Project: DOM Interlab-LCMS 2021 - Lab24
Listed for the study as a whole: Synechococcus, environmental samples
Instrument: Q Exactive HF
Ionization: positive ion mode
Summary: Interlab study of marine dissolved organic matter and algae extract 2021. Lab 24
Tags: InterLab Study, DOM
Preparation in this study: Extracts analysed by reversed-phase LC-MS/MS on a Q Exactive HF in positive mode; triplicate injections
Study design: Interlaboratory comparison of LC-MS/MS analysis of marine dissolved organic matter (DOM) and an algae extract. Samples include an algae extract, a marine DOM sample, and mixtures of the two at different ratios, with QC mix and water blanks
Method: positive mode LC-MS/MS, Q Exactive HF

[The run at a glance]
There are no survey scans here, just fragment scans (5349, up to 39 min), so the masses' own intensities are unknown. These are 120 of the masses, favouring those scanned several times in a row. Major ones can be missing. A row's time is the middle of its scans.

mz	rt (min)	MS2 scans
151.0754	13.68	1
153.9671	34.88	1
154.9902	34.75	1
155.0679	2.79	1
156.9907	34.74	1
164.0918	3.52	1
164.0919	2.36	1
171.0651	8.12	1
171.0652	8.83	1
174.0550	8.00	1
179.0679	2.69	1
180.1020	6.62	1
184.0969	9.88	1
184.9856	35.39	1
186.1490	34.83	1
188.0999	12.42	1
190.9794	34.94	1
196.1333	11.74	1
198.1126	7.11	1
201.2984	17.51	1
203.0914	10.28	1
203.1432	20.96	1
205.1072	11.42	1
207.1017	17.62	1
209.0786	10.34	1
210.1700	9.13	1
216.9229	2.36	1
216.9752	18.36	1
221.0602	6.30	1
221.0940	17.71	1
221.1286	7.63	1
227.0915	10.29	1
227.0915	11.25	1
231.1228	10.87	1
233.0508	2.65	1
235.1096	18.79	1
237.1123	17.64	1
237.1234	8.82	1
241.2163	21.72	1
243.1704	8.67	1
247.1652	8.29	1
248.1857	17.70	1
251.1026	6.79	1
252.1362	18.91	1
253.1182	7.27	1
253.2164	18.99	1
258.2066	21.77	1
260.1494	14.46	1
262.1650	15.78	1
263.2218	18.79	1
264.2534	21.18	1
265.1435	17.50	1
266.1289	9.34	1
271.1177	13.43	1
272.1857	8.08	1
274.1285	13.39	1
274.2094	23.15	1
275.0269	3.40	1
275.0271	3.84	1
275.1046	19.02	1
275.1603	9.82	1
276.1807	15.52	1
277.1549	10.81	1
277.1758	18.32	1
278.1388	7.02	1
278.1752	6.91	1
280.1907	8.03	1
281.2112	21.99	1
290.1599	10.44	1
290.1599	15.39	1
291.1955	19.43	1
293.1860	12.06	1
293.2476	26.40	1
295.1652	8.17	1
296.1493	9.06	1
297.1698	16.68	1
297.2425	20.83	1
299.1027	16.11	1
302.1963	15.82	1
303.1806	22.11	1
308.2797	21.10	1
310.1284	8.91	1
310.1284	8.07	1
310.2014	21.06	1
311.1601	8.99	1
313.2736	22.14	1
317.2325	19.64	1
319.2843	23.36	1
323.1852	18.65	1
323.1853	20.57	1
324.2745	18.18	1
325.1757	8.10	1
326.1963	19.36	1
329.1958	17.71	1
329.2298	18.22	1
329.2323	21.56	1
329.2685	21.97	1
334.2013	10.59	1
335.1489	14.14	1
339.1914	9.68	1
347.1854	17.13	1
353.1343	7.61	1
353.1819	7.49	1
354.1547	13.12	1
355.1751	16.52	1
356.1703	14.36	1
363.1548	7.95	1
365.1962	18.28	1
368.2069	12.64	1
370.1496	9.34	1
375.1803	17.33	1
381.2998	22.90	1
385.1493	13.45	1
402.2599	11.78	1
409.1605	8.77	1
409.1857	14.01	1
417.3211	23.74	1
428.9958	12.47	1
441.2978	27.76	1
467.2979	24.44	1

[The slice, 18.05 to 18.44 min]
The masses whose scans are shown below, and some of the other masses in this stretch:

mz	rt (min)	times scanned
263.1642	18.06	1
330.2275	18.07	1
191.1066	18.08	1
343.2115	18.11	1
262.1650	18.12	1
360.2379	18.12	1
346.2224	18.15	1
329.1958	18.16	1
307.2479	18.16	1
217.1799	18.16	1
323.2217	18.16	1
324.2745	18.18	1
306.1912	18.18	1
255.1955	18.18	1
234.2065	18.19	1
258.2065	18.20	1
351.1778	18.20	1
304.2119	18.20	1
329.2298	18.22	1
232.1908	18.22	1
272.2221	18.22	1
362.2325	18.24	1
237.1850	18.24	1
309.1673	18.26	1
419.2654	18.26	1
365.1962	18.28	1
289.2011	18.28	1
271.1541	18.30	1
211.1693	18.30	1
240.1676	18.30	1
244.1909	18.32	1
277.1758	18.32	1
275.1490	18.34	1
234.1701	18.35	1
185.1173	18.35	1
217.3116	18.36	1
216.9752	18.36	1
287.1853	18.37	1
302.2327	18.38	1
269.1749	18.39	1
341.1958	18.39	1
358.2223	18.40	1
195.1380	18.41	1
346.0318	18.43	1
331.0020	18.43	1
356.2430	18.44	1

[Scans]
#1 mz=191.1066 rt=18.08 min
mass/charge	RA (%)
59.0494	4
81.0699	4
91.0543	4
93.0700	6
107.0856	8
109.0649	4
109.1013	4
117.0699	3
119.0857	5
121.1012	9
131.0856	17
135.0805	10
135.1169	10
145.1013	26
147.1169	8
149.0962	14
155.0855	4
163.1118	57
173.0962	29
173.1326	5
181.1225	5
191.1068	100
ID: Composition C12H15O2+; not identified further. (p = 1.00).
Peak formulas, by exact mass:
- 59.0494: C3H7O+ (C9H8O lost)
- 81.0699: C6H9+ (C6H6O2 lost)
- 91.0543: C7H7+ (C5H8O2 lost)
- 93.0700: C7H9+ (C5H6O2 lost)
- 107.0856: C8H11+ (C4H4O2 lost)
- 109.0649: C7H9O+ (C5H6O lost)
- 109.1013: C8H13+ (C4H2O2 lost)
- 117.0699: C9H9+ (C3H6O2 lost)
- 119.0857: C9H11+ (C3H4O2 lost)
- 121.1012: C9H13+ (C3H2O2 lost)
- 131.0856: C10H11+ (C2H4O2 lost)
- 135.0805: C9H11O+ (C3H4O lost)
- 135.1169: C10H15+ (C2O2 lost)
- 145.1013: C11H13+ (CH2O2 lost)
- 147.1169: C11H15+ (CO2 lost)
- 149.0962: C10H13O+ (C2H2O lost)
- 155.0855: C12H11+ (2 H2O lost)
- 163.1118: C11H15O+ (CO lost)
- 173.0962: C12H13O+ (H2O lost)
- 191.1068: precursor

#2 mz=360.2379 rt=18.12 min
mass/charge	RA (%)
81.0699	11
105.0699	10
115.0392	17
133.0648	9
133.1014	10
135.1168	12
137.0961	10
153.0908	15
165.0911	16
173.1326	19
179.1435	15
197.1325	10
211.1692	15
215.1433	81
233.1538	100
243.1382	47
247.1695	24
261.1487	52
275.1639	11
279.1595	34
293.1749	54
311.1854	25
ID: C18H34NO6+; most likely C18H30O6 as [M+NH4]+. No structure assigned. (p = 0.98).
Peak formulas, by exact mass:
- 81.0699: C6H9+
- 105.0699: C8H9+
- 115.0392: C5H7O3+
- 133.0648: C9H9O+
- 133.1014: C10H13+
- 135.1168: C10H15+
- 137.0961: C9H13O+
- 153.0908: C9H13O2+
- 165.0911: C10H13O2+
- 173.1326: C13H17+
- 179.1435: C12H19O+ (C6H15NO5 lost)
- 197.1325: C15H17+
- 211.1692: C13H23O2+ (C5H11NO4 lost)
- 215.1433: C15H19O+
- 233.1538: C15H21O2+
- 243.1382: C16H19O2+
- 247.1695: C16H23O2+
- 261.1487: C16H21O3+
- 275.1639: C17H23O3+
- 279.1595: C16H23O4+
- 293.1749: C17H25O4+
- 311.1854: C17H27O5+

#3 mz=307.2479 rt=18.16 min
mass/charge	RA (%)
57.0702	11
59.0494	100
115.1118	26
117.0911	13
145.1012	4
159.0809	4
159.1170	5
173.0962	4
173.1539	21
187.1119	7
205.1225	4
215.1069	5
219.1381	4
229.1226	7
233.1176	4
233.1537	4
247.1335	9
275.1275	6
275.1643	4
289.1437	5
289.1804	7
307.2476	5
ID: C16H35O5+; most likely C16H34O5 as [M+H]+. No structure assigned. (p = 0.99). Likely class: Organooxygen compounds.
Peak formulas, by exact mass:
- 57.0702: C4H9+
- 59.0494: C3H7O+
- 115.1118: C7H15O+ (C9H20O4 lost)
- 117.0911: C6H13O2+ (C10H22O3 lost)
- 159.1170: C12H15+
- 173.1539: C10H21O2+ (C6H14O3 lost)
- 307.2476: precursor
Ranked candidates for C16H34O5 [M+H]+:
- 3-[3-[3-(3-butoxypropoxy)propoxy]propoxy]propan-1-ol, CCCCOCCCOCCCOCCCOCCCO: 23%
- CCCCOCC(C)OCC(C)OCC(C)OCC(C)O: 13%
- none of these: 64%

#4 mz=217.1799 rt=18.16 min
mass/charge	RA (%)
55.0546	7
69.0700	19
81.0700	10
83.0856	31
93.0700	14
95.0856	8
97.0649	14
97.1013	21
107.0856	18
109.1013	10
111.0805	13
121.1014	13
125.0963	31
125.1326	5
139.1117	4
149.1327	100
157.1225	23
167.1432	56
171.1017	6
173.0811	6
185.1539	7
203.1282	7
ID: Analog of Dodecanedioic acid (O=C(O)CCCCCCCCCCC(=O)O); mass difference -13.9793, +H2 -O. Ion C12H25O3+, neutral C12H24O3. Likely change: a carbonyl reduced to CH2. The link is tentative.
Peak formulas, by exact mass:
- 55.0546: C4H7+ (C8H18O3 lost)
- 69.0700: C5H9+ (C7H16O3 lost)
- 81.0700: C6H9+
- 83.0856: C6H11+ (C6H14O3 lost)
- 93.0700: C7H9+
- 95.0856: C7H11+
- 97.0649: C6H9O+
- 97.1013: C7H13+ (C5H12O3 lost)
- 107.0856: C8H11+
- 109.1013: C8H13+
- 111.0805: C7H11O+
- 121.1014: C9H13+
- 125.1326: C9H17+ (C3H8O3 lost)
- 149.1327: C11H17+
- 167.1432: C11H19O+
- 185.1539: C11H21O2+ (CH4O lost)

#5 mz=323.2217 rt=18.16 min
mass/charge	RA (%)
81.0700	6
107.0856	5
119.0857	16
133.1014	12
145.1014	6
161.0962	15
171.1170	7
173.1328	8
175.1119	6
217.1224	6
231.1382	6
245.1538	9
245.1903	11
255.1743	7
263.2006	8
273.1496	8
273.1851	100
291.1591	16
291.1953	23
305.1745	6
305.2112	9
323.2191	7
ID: Composition C19H31O4+; not identified further. (p = 0.99).
Peak formulas, by exact mass:
- 81.0700: C6H9+
- 107.0856: C8H11+
- 119.0857: C9H11+
- 133.1014: C10H13+ (C9H18O4 lost)
- 145.1014: C11H13+ (C8H18O4 lost)
- 161.0962: C11H13O+ (C8H18O3 lost)
- 171.1170: C13H15+
- 173.1328: C13H17+ (C6H14O4 lost)
- 175.1119: C12H15O+ (C7H16O3 lost)
- 245.1538: C16H21O2+
- 245.1903: C17H25O+ (C2H6O3 lost)
- 255.1743: C18H23O+
- 263.2006: C17H27O2+ (C2H4O2 lost)
- 273.1851: C18H25O2+
- 291.1953: C18H27O3+ (CH4O lost)
- 305.2112: C19H29O3+ (H2O lost)
- 323.2191: precursor

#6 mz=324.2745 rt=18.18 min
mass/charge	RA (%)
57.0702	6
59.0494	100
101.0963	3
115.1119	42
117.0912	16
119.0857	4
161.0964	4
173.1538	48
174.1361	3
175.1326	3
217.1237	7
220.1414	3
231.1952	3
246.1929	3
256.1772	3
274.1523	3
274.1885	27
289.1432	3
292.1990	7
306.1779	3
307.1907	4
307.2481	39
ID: Comes out with scan 3, and the two masses fit one molecule, C16H34O5, as [M+H]+ there and [M+NH4]+ here. The ion is then C16H38NO5+.
Peak formulas, by exact mass:
- 57.0702: C4H9+
- 59.0494: C3H7O+
- 115.1119: C7H15O+
- 117.0912: C6H13O2+
- 119.0857: C9H11+
- 173.1538: C10H21O2+
- 307.2481: C16H35O5+ (NH3 lost)
Ranked candidates for C16H34O5 [M+NH4]+:
- 3-[3-[3-(3-butoxypropoxy)propoxy]propoxy]propan-1-ol, CCCCOCCCOCCCOCCCOCCCO: 27%
- CCCCOCC(C)OCC(C)OCC(C)OCC(C)O: 21%
- 2-[2-[2-(2-butoxypropoxy)propoxy]propoxy]propan-1-ol, CCCCOC(C)COC(C)COC(C)COC(C)CO: 3%
- none of these: 49%

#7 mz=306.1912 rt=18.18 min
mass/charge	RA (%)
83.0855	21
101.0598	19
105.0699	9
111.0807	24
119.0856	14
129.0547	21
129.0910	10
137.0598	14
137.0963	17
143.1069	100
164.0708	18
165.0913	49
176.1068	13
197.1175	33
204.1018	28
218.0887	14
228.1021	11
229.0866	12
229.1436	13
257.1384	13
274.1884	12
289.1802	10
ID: Composition C14H28NO6+; not identified further. (p = 1.00).
Peak formulas, by exact mass:
- 83.0855: C6H11+
- 101.0598: C5H9O2+
- 105.0699: C8H9+
- 111.0807: C7H11O+ (C7H17NO5 lost)
- 119.0856: C9H11+
- 129.0547: C6H9O3+ (C8H19NO3 lost)
- 129.0910: C7H13O2+ (C7H15NO4 lost)
- 137.0598: C8H9O2+
- 137.0963: C9H13O+
- 143.1069: C8H15O2+ (C6H13NO4 lost)
- 164.0708: C9H10NO2+
- 165.0913: C10H13O2+
- 176.1068: C11H14NO+
- 197.1175: C11H17O3+
- 204.1018: C12H14NO2+
- 229.1436: C12H21O4+ (C2H7NO2 lost)
- 257.1384: C13H21O5+

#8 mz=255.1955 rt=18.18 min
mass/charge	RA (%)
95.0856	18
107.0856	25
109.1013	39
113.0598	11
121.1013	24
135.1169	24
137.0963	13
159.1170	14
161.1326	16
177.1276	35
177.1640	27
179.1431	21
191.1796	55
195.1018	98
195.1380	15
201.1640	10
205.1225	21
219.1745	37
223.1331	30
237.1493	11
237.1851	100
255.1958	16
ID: C15H27O3+; most likely C15H26O3 as [M+H]+. No structure assigned. (p = 0.94).
Peak formulas, by exact mass:
- 95.0856: C7H11+ (C8H16O3 lost)
- 107.0856: C8H11+ (C7H16O3 lost)
- 109.1013: C8H13+ (C7H14O3 lost)
- 113.0598: C6H9O2+ (C9H18O lost)
- 121.1013: C9H13+ (C6H14O3 lost)
- 135.1169: C10H15+ (C5H12O3 lost)
- 137.0963: C9H13O+ (C6H14O2 lost)
- 159.1170: C12H15+
- 161.1326: C12H17+
- 177.1276: C12H17O+
- 177.1640: C13H21+ (C2H6O3 lost)
- 179.1431: C12H19O+ (C3H8O2 lost)
- 191.1796: C14H23+ (CH2O2 + H2O lost)
- 195.1380: C12H19O2+ (C3H8O lost)
- 201.1640: C15H21+ (3 H2O lost)
- 219.1745: C15H23O+ (2 H2O lost)
- 237.1851: C15H25O2+ (H2O lost)
- 255.1958: precursor

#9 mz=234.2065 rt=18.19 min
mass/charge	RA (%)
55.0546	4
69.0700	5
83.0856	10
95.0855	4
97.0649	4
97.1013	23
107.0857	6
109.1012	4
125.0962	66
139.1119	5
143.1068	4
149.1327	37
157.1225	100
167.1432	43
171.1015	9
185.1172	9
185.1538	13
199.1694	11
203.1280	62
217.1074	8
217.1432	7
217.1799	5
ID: C12H28NO3+; most likely C12H24O3 as [M+NH4]+. No structure assigned. (p = 0.96).
Peak formulas, by exact mass:
- 69.0700: C5H9+
- 83.0856: C6H11+
- 97.0649: C6H9O+
- 97.1013: C7H13+
- 107.0857: C8H11+
- 125.0962: C8H13O+
- 139.1119: C9H15O+
- 149.1327: C11H17+
- 157.1225: C9H17O2+
- 167.1432: C11H19O+
- 185.1538: C11H21O2+
- 199.1694: C12H23O2+ (H2O + NH3 lost)
- 217.1799: C12H25O3+ (NH3 lost)

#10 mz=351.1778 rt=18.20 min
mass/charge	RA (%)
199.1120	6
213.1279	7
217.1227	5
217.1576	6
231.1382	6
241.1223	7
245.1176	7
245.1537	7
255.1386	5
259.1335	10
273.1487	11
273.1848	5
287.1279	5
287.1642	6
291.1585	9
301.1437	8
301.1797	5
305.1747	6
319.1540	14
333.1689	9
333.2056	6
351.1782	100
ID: C17H28NaO6+; most likely C17H28O6 as [M+Na]+. No structure assigned. Another ion of the same compound would help confirm this. (p = 0.87).
Peak formulas, by exact mass:
- 199.1120: C14H15O+
- 213.1279: C15H17O+
- 217.1227: C14H17O2+
- 231.1382: C15H19O2+
- 241.1223: C16H17O2+
- 245.1176: C15H17O3+
- 245.1537: C16H21O2+
- 255.1386: C17H19O2+
- 259.1335: C16H19O3+
- 273.1487: C17H21O3+
- 291.1585: C17H23O4+
- 351.1782: precursor

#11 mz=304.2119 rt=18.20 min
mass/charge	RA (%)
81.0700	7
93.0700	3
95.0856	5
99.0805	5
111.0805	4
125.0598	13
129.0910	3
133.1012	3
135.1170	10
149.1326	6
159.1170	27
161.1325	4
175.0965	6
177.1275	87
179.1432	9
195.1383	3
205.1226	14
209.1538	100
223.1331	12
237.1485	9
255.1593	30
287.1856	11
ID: C15H30NO5+; most likely C15H26O5 as [M+NH4]+. No structure assigned. (p = 0.99).
Peak formulas, by exact mass:
- 81.0700: C6H9+
- 95.0856: C7H11+
- 99.0805: C6H11O+
- 125.0598: C7H9O2+
- 135.1170: C10H15+
- 149.1326: C11H17+
- 159.1170: C12H15+
- 175.0965: C8H15O4+ (C7H15NO lost)
- 177.1275: C12H17O+
- 179.1432: C12H19O+
- 205.1226: C13H17O2+
- 209.1538: C13H21O2+
- 223.1331: C13H19O3+
- 237.1485: C14H21O3+
- 255.1593: C14H23O4+
- 287.1856: C15H27O5+ (NH3 lost)

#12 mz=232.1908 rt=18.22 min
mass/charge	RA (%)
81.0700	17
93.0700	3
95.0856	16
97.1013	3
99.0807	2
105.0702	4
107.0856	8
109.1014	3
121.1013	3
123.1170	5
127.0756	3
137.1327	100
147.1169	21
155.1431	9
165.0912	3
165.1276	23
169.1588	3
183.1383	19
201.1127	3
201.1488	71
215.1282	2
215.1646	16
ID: Composition C12H26NO3+; not identified further. (p = 1.00). Likely class: Fatty Acyls.
Peak formulas, by exact mass:
- 81.0700: C6H9+
- 95.0856: C7H11+
- 107.0856: C8H11+
- 123.1170: C9H15+
- 137.1327: C10H17+
- 147.1169: C11H15+
- 155.1431: C10H19O+ (C2H7NO2 lost)
- 165.1276: C11H17O+
- 183.1383: C11H19O2+
- 201.1488: C11H21O3+ (CH5N lost)
- 215.1646: C12H23O3+ (NH3 lost)

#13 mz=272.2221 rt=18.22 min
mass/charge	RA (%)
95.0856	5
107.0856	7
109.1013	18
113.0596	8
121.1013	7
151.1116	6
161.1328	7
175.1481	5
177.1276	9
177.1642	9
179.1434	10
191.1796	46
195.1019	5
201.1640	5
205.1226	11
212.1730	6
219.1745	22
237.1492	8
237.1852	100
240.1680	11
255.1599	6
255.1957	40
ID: Comes out with scan 8, and the two masses fit one molecule, C15H26O3, as [M+H]+ there and [M+NH4]+ here. So this ion is probably C15H30NO3+.
Peak formulas, by exact mass:
- 95.0856: C7H11+ (C8H19NO3 lost)
- 107.0856: C8H11+
- 109.1013: C8H13+ (C7H17NO3 lost)
- 113.0596: C6H9O2+ (C9H21NO lost)
- 121.1013: C9H13+
- 161.1328: C12H17+
- 175.1481: C13H19+
- 177.1276: C12H17O+
- 177.1642: C13H21+
- 179.1434: C12H19O+
- 191.1796: C14H23+
- 201.1640: C15H21+
- 219.1745: C15H23O+ (2 H2O + NH3 lost)
- 237.1852: C15H25O2+ (H2O + NH3 lost)
- 255.1957: C15H27O3+ (NH3 lost)

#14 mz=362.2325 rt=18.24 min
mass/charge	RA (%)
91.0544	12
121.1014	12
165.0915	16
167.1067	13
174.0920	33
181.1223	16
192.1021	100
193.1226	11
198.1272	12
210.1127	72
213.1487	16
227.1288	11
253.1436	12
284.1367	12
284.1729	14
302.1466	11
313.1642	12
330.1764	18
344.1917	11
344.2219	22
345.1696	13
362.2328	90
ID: Composition C21H32NO4+; not identified further. (p = 0.99).
Peak formulas, by exact mass:
- 91.0544: C7H7+
- 121.1014: C9H13+
- 165.0915: C10H13O2+ (C11H19NO2 lost)
- 167.1067: C10H15O2+ (C11H17NO2 lost)
- 174.0920: C11H12NO+ (C10H20O3 lost)
- 181.1223: C11H17O2+ (C10H15NO2 lost)
- 192.1021: C11H14NO2+ (C10H18O2 lost)
- 193.1226: C12H17O2+ (C9H15NO2 lost)
- 198.1272: C14H16N+ (C7H16O4 lost)
- 210.1127: C11H16NO3+ (C10H16O lost)
- 213.1487: C12H21O3+ (C9H11NO lost)
- 227.1288: C12H19O4+ (C9H13N lost)
- 253.1436: C14H21O4+ (C7H11N lost)
- 344.2219: C21H30NO3+ (H2O lost)
- 362.2328: precursor

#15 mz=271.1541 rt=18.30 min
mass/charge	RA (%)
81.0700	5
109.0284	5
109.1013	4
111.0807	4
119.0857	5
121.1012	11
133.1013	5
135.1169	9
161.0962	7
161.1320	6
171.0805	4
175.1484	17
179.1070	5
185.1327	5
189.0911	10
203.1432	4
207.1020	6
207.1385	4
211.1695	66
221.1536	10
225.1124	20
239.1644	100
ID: C14H23O5+; most likely C14H22O5 as [M+H]+. No structure assigned. (p = 0.90).
Peak formulas, by exact mass:
- 81.0700: C6H9+ (C8H14O5 lost)
- 109.0284: C6H5O2+ (C8H18O3 lost)
- 109.1013: C8H13+ (C6H10O5 lost)
- 111.0807: C7H11O+ (C7H12O4 lost)
- 119.0857: C9H11+ (C5H12O5 lost)
- 121.1012: C9H13+ (C5H10O5 lost)
- 133.1013: C10H13+ (C4H10O5 lost)
- 135.1169: C10H15+ (C4H8O5 lost)
- 161.0962: C11H13O+
- 161.1320: C12H17+ (C2H6O5 lost)
- 175.1484: C13H19+ (CH4O5 lost)
- 179.1070: C11H15O2+ (C3H8O3 lost)
- 189.0911: C12H13O2+
- 207.1020: C12H15O3+
- 207.1385: C13H19O2+ (CH2O2 + H2O lost)
- 225.1124: C12H17O4+ (C2H6O lost)

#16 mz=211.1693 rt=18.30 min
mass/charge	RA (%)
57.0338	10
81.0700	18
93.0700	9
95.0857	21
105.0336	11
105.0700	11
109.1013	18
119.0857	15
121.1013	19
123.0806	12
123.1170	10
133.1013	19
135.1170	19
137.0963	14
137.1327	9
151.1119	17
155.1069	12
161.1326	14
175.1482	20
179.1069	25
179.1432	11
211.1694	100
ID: C13H23O2+; most likely C13H22O2 as [M+H]+. No structure assigned. (p = 0.84).
Peak formulas, by exact mass:
- 57.0338: C3H5O+ (C10H18O lost)
- 81.0700: C6H9+ (C7H14O2 lost)
- 93.0700: C7H9+ (C6H14O2 lost)
- 95.0857: C7H11+ (C6H12O2 lost)
- 105.0700: C8H9+
- 109.1013: C8H13+ (C5H10O2 lost)
- 121.1013: C9H13+ (C4H10O2 lost)
- 123.0806: C8H11O+ (C5H12O lost)
- 123.1170: C9H15+ (C4H8O2 lost)
- 133.1013: C10H13+
- 135.1170: C10H15+ (C3H8O2 lost)
- 137.0963: C9H13O+ (C4H10O lost)
- 137.1327: C10H17+ (C3H6O2 lost)
- 151.1119: C10H15O+ (C3H8O lost)
- 155.1069: C9H15O2+ (C4H8 lost)
- 161.1326: C12H17+
- 175.1482: C13H19+ (2 H2O lost)
- 179.1432: C12H19O+ (CH4O lost)
- 211.1694: precursor

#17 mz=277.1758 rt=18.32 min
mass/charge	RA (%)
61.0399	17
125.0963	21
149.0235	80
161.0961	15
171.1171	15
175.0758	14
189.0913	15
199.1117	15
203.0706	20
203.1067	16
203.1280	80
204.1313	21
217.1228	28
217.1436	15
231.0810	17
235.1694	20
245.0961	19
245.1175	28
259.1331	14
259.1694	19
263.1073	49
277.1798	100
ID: Small ions: 125.0963 C8H13O+.

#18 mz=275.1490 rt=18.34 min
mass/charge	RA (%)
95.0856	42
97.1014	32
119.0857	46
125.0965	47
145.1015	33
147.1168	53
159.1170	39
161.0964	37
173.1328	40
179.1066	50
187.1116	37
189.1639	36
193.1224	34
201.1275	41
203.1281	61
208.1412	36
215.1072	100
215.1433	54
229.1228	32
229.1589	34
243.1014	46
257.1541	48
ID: Precursor loses C6H12O6 to 95.0856. Small ions: 125.0965 C8H13O+, 97.1014 C7H13+, 95.0856 C7H11+.

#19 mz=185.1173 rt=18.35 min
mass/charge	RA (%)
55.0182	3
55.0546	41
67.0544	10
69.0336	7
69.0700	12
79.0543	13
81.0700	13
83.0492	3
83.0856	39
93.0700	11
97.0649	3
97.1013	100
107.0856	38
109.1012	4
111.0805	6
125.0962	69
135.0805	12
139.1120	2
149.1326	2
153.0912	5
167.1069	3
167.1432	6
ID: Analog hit: Azelaic acid | O=C(O)CCCCCCCC(=O)O | [M+H-H2O]+ | delta +14.0157 | +CH2. Ion formula C10H17O3+. Most simply one more CH2 (methylated form or homolog), position undetermined. The link is tentative.
Peak formulas, by exact mass:
- 55.0182: C3H3O+ (C7H14O2 lost)
- 55.0546: C4H7+ (C6H10O3 lost)
- 67.0544: C5H7+ (C5H10O3 lost)
- 69.0336: C4H5O+ (C6H12O2 lost)
- 69.0700: C5H9+ (C5H8O3 lost)
- 79.0543: C6H7+ (C4H10O3 lost)
- 81.0700: C6H9+ (C4H8O3 lost)
- 83.0492: C5H7O+ (C5H10O2 lost)
- 83.0856: C6H11+ (C4H6O3 lost)
- 93.0700: C7H9+ (C3H8O3 lost)
- 97.0649: C6H9O+ (C4H8O2 lost)
- 97.1013: C7H13+ (C3H4O3 lost)
- 107.0856: C8H11+ (C2H6O3 lost)
- 109.1012: C8H13+ (C2H4O3 lost)
- 111.0805: C7H11O+ (C3H6O2 lost)
- 125.0962: C8H13O+ (C2H4O2 lost)
- 135.0805: C9H11O+
- 139.1120: C9H15O+ (CH2O2 lost)

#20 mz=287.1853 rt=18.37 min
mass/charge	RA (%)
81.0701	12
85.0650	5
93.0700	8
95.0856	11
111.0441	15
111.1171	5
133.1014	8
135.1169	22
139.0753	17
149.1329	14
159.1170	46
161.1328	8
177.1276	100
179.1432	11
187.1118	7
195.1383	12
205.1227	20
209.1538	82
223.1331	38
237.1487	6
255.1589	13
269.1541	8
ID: C15H27O5+; most likely C15H26O5 as [M+H]+. No structure assigned. (p = 0.95).
Peak formulas, by exact mass:
- 81.0701: C6H9+
- 85.0650: C5H9O+
- 93.0700: C7H9+ (C8H18O5 lost)
- 95.0856: C7H11+ (C8H16O5 lost)
- 111.0441: C6H7O2+ (C9H20O3 lost)
- 111.1171: C8H15+ (C7H12O5 lost)
- 133.1014: C10H13+
- 135.1169: C10H15+ (C5H12O5 lost)
- 139.0753: C8H11O2+ (C7H16O3 lost)
- 149.1329: C11H17+ (C4H10O5 lost)
- 159.1170: C12H15+
- 161.1328: C12H17+
- 177.1276: C12H17O+
- 179.1432: C12H19O+ (C3H8O4 lost)
- 187.1118: C13H15O+
- 195.1383: C12H19O2+ (C3H8O3 lost)
- 205.1227: C13H17O2+
- 209.1538: C13H21O2+ (C2H6O3 lost)
- 223.1331: C13H19O3+
- 237.1487: C14H21O3+
- 255.1589: C14H23O4+ (CH4O lost)

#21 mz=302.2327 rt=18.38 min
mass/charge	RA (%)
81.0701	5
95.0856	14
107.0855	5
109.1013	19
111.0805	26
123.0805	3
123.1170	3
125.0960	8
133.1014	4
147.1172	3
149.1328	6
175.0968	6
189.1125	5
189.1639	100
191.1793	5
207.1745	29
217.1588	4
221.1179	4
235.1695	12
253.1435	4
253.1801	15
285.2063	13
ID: Composition C16H32NO4+; not identified further. (p = 1.00).
Peak formulas, by exact mass:
- 81.0701: C6H9+
- 95.0856: C7H11+
- 107.0855: C8H11+
- 109.1013: C8H13+ (C8H19NO4 lost)
- 111.0805: C7H11O+ (C9H21NO3 lost)
- 125.0960: C8H13O+ (C8H19NO3 lost)
- 133.1014: C10H13+
- 149.1328: C11H17+
- 175.0968: C8H15O4+ (C8H17N lost)
- 189.1125: C9H17O4+ (C7H15N lost)
- 189.1639: C14H21+
- 191.1793: C14H23+
- 207.1745: C14H23O+
- 217.1588: C15H21O+
- 235.1695: C15H23O2+
- 253.1801: C15H25O3+
- 285.2063: C16H29O4+ (NH3 lost)

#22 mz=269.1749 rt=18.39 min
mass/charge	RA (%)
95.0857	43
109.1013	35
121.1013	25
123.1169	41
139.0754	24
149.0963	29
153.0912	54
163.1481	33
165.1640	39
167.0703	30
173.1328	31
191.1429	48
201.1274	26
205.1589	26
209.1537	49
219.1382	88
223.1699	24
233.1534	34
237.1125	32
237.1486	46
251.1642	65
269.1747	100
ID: Composition C15H25O4+; not identified further. (p = 0.99).
Peak formulas, by exact mass:
- 95.0857: C7H11+ (C8H14O4 lost)
- 109.1013: C8H13+ (C7H12O4 lost)
- 121.1013: C9H13+ (C6H12O4 lost)
- 123.1169: C9H15+ (C6H10O4 lost)
- 139.0754: C8H11O2+ (C7H14O2 lost)
- 149.0963: C10H13O+ (C5H12O3 lost)
- 153.0912: C9H13O2+ (C6H12O2 lost)
- 163.1481: C12H19+ (C3H6O4 lost)
- 165.1640: C12H21+ (C3H4O4 lost)
- 167.0703: C9H11O3+ (C6H14O lost)
- 173.1328: C13H17+
- 191.1429: C13H19O+ (C2H6O3 lost)
- 201.1274: C14H17O+
- 205.1589: C14H21O+ (CH2O2 + H2O lost)
- 209.1537: C13H21O2+ (C2H4O2 lost)
- 219.1382: C14H19O2+
- 223.1699: C14H23O2+ (CH2O2 lost)
- 233.1534: C15H21O2+ (2 H2O lost)
- 237.1486: C14H21O3+ (CH4O lost)
- 251.1642: C15H23O3+ (H2O lost)
- 269.1747: precursor

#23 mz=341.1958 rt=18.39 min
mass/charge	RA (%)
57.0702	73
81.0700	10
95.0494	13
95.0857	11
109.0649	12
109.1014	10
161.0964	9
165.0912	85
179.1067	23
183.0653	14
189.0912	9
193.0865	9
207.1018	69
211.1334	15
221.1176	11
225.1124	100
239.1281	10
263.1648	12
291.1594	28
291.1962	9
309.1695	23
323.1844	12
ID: Composition C18H29O6+; not identified further. (p = 0.99).
Peak formulas, by exact mass:
- 57.0702: C4H9+
- 81.0700: C6H9+
- 95.0494: C6H7O+
- 95.0857: C7H11+
- 109.0649: C7H9O+
- 109.1014: C8H13+
- 161.0964: C11H13O+ (C7H16O5 lost)
- 165.0912: C10H13O2+ (C8H16O4 lost)
- 179.1067: C11H15O2+ (C7H14O4 lost)
- 183.0653: C9H11O4+ (C9H18O2 lost)
- 193.0865: C11H13O3+ (C7H16O3 lost)
- 207.1018: C12H15O3+ (C6H14O3 lost)
- 211.1334: C12H19O3+ (C6H10O3 lost)
- 221.1176: C13H17O3+ (C5H12O3 lost)
- 225.1124: C12H17O4+ (C6H12O2 lost)
- 239.1281: C13H19O4+ (C5H10O2 lost)
- 263.1648: C16H23O3+ (C2H6O3 lost)
- 291.1594: C17H23O4+
- 309.1695: C17H25O5+ (CH4O lost)

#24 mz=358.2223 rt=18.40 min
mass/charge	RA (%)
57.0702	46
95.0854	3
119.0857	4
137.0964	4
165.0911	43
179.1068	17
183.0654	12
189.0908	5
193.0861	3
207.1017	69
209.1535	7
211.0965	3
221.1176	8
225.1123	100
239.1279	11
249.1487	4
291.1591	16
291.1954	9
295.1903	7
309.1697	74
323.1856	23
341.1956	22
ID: C18H32NO6+; most likely C18H28O6 as [M+NH4]+. No structure assigned. (p = 0.98).
Peak formulas, by exact mass:
- 57.0702: C4H9+
- 137.0964: C9H13O+
- 165.0911: C10H13O2+ (C8H19NO4 lost)
- 179.1068: C11H15O2+ (C7H17NO4 lost)
- 183.0654: C9H11O4+ (C9H21NO2 lost)
- 189.0908: C12H13O2+
- 209.1535: C13H21O2+ (C5H11NO4 lost)
- 225.1123: C12H17O4+ (C6H15NO2 lost)
- 239.1279: C13H19O4+ (C5H13NO2 lost)
- 249.1487: C15H21O3+
- 291.1591: C17H23O4+
- 295.1903: C17H27O4+ (CH5NO2 lost)
- 309.1697: C17H25O5+
- 323.1856: C18H27O5+ (H2O + NH3 lost)
- 341.1956: C18H29O6+ (NH3 lost)

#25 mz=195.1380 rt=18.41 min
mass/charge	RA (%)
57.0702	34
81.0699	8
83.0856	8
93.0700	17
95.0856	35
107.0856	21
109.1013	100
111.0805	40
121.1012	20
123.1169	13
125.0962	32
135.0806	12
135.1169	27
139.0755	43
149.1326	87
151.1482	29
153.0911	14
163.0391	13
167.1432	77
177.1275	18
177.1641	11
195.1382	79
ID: Composition C12H19O2+; not identified further. (p = 1.00).
Peak formulas, by exact mass:
- 57.0702: C4H9+ (C8H10O2 lost)
- 81.0699: C6H9+ (C6H10O2 lost)
- 83.0856: C6H11+ (C6H8O2 lost)
- 93.0700: C7H9+ (C5H10O2 lost)
- 95.0856: C7H11+ (C5H8O2 lost)
- 107.0856: C8H11+ (C4H8O2 lost)
- 109.1013: C8H13+ (C4H6O2 lost)
- 111.0805: C7H11O+ (C5H8O lost)
- 121.1012: C9H13+ (C3H6O2 lost)
- 123.1169: C9H15+ (C3H4O2 lost)
- 125.0962: C8H13O+ (C4H6O lost)
- 135.0806: C9H11O+ (C3H8O lost)
- 135.1169: C10H15+ (C2H4O2 lost)
- 139.0755: C8H11O2+ (C4H8 lost)
- 149.1326: C11H17+ (CH2O2 lost)
- 151.1482: C11H19+ (CO2 lost)
- 153.0911: C9H13O2+ (C3H6 lost)
- 167.1432: C11H19O+ (CO lost)
- 177.1275: C12H17O+ (H2O lost)
- 195.1382: precursor

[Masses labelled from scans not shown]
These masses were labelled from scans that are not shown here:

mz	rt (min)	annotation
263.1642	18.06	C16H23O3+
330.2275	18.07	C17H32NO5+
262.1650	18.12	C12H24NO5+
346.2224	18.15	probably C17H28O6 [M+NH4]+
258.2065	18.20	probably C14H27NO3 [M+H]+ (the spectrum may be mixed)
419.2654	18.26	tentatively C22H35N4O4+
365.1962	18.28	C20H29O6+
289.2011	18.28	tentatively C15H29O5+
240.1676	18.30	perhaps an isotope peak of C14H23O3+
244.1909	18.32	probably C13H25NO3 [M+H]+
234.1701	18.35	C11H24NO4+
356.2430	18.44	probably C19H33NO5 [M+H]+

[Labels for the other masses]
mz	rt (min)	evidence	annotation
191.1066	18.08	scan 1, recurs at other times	C12H15O2+ (perhaps background, or a peak's tail)
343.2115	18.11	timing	probably [M+H]+ of the molecule that gives 360.2379 (C18H30O6)
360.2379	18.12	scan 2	probably C18H30O6 [M+NH4]+
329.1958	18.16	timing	probably [M+H]+ of the molecule that gives 346.2224 (C17H28O6)
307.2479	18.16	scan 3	probably C16H34O5 [M+H]+
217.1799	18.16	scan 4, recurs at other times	C12H25O3+ (perhaps background, or a peak's tail)
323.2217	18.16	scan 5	C19H31O4+
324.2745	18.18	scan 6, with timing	probably [M+NH4]+ of the molecule that gives 307.2479 (C16H34O5)
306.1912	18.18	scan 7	C14H28NO6+
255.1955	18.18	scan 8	probably C15H26O3 [M+H]+
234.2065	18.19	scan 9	probably C12H24O3 [M+NH4]+
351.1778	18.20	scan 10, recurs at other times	probably C17H28O6 [M+Na]+ (perhaps background, or a peak's tail)
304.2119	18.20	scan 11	probably C15H26O5 [M+NH4]+
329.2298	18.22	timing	probably [M+Na]+ of the molecule that gives 307.2479 (C16H34O5)
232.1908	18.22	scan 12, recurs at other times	C12H26NO3+ (perhaps background, or a peak's tail)
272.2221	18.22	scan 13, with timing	probably [M+NH4]+ of the molecule that gives 255.1955 (C15H26O3)
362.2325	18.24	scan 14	C21H32NO4+
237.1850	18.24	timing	probably [M+H-H2O]+ of the molecule that gives 255.1955 (C15H26O3)
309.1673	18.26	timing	probably [M+Na]+ of the molecule that gives 304.2119 (C15H26O5)
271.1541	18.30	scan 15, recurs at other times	probably C14H22O5 [M+H]+ (perhaps background, or a peak's tail)
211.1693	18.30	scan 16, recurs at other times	probably C13H22O2 [M+H]+ (perhaps background, or a peak's tail)
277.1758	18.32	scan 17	unassigned
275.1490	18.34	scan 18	unassigned
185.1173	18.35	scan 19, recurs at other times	C10H17O3+ (perhaps background, or a peak's tail)
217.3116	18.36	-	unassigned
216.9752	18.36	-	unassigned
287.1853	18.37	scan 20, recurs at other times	probably C15H26O5 [M+H]+ (perhaps background, or a peak's tail)
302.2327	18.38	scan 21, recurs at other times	C16H32NO4+ (perhaps background, or a peak's tail)
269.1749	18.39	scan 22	C15H25O4+
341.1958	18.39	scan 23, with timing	probably [M+H]+ of the molecule that gives 358.2223 (C18H28O6)
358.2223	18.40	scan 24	probably C18H28O6 [M+NH4]+
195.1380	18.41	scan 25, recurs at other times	C12H19O2+ (perhaps background, or a peak's tail)
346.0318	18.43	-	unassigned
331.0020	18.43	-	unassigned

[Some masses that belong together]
- At 18.12 min, 2 masses probably come from one molecule, C18H30O6: 360.2379 [M+NH4]+ and 343.2115 [M+H]+.
- At 18.15 min, 2 masses probably come from one molecule, C17H28O6: 346.2224 [M+NH4]+ and 329.1958 [M+H]+.
- At 18.16 min, 3 masses probably come from one molecule, C16H34O5: 307.2479 [M+H]+, 329.2298 [M+Na]+ and 324.2745 [M+NH4]+.
- At 18.18 min, 3 masses probably come from one molecule, C15H26O3: 255.1955 [M+H]+, 272.2221 [M+NH4]+ and 237.1850 [M+H-H2O]+.
- At 18.20 min, 2 masses probably come from one molecule, C15H26O5: 304.2119 [M+NH4]+ and 309.1673 [M+Na]+.
- At 18.40 min, 2 masses probably come from one molecule, C18H28O6: 358.2223 [M+NH4]+ and 341.1958 [M+H]+.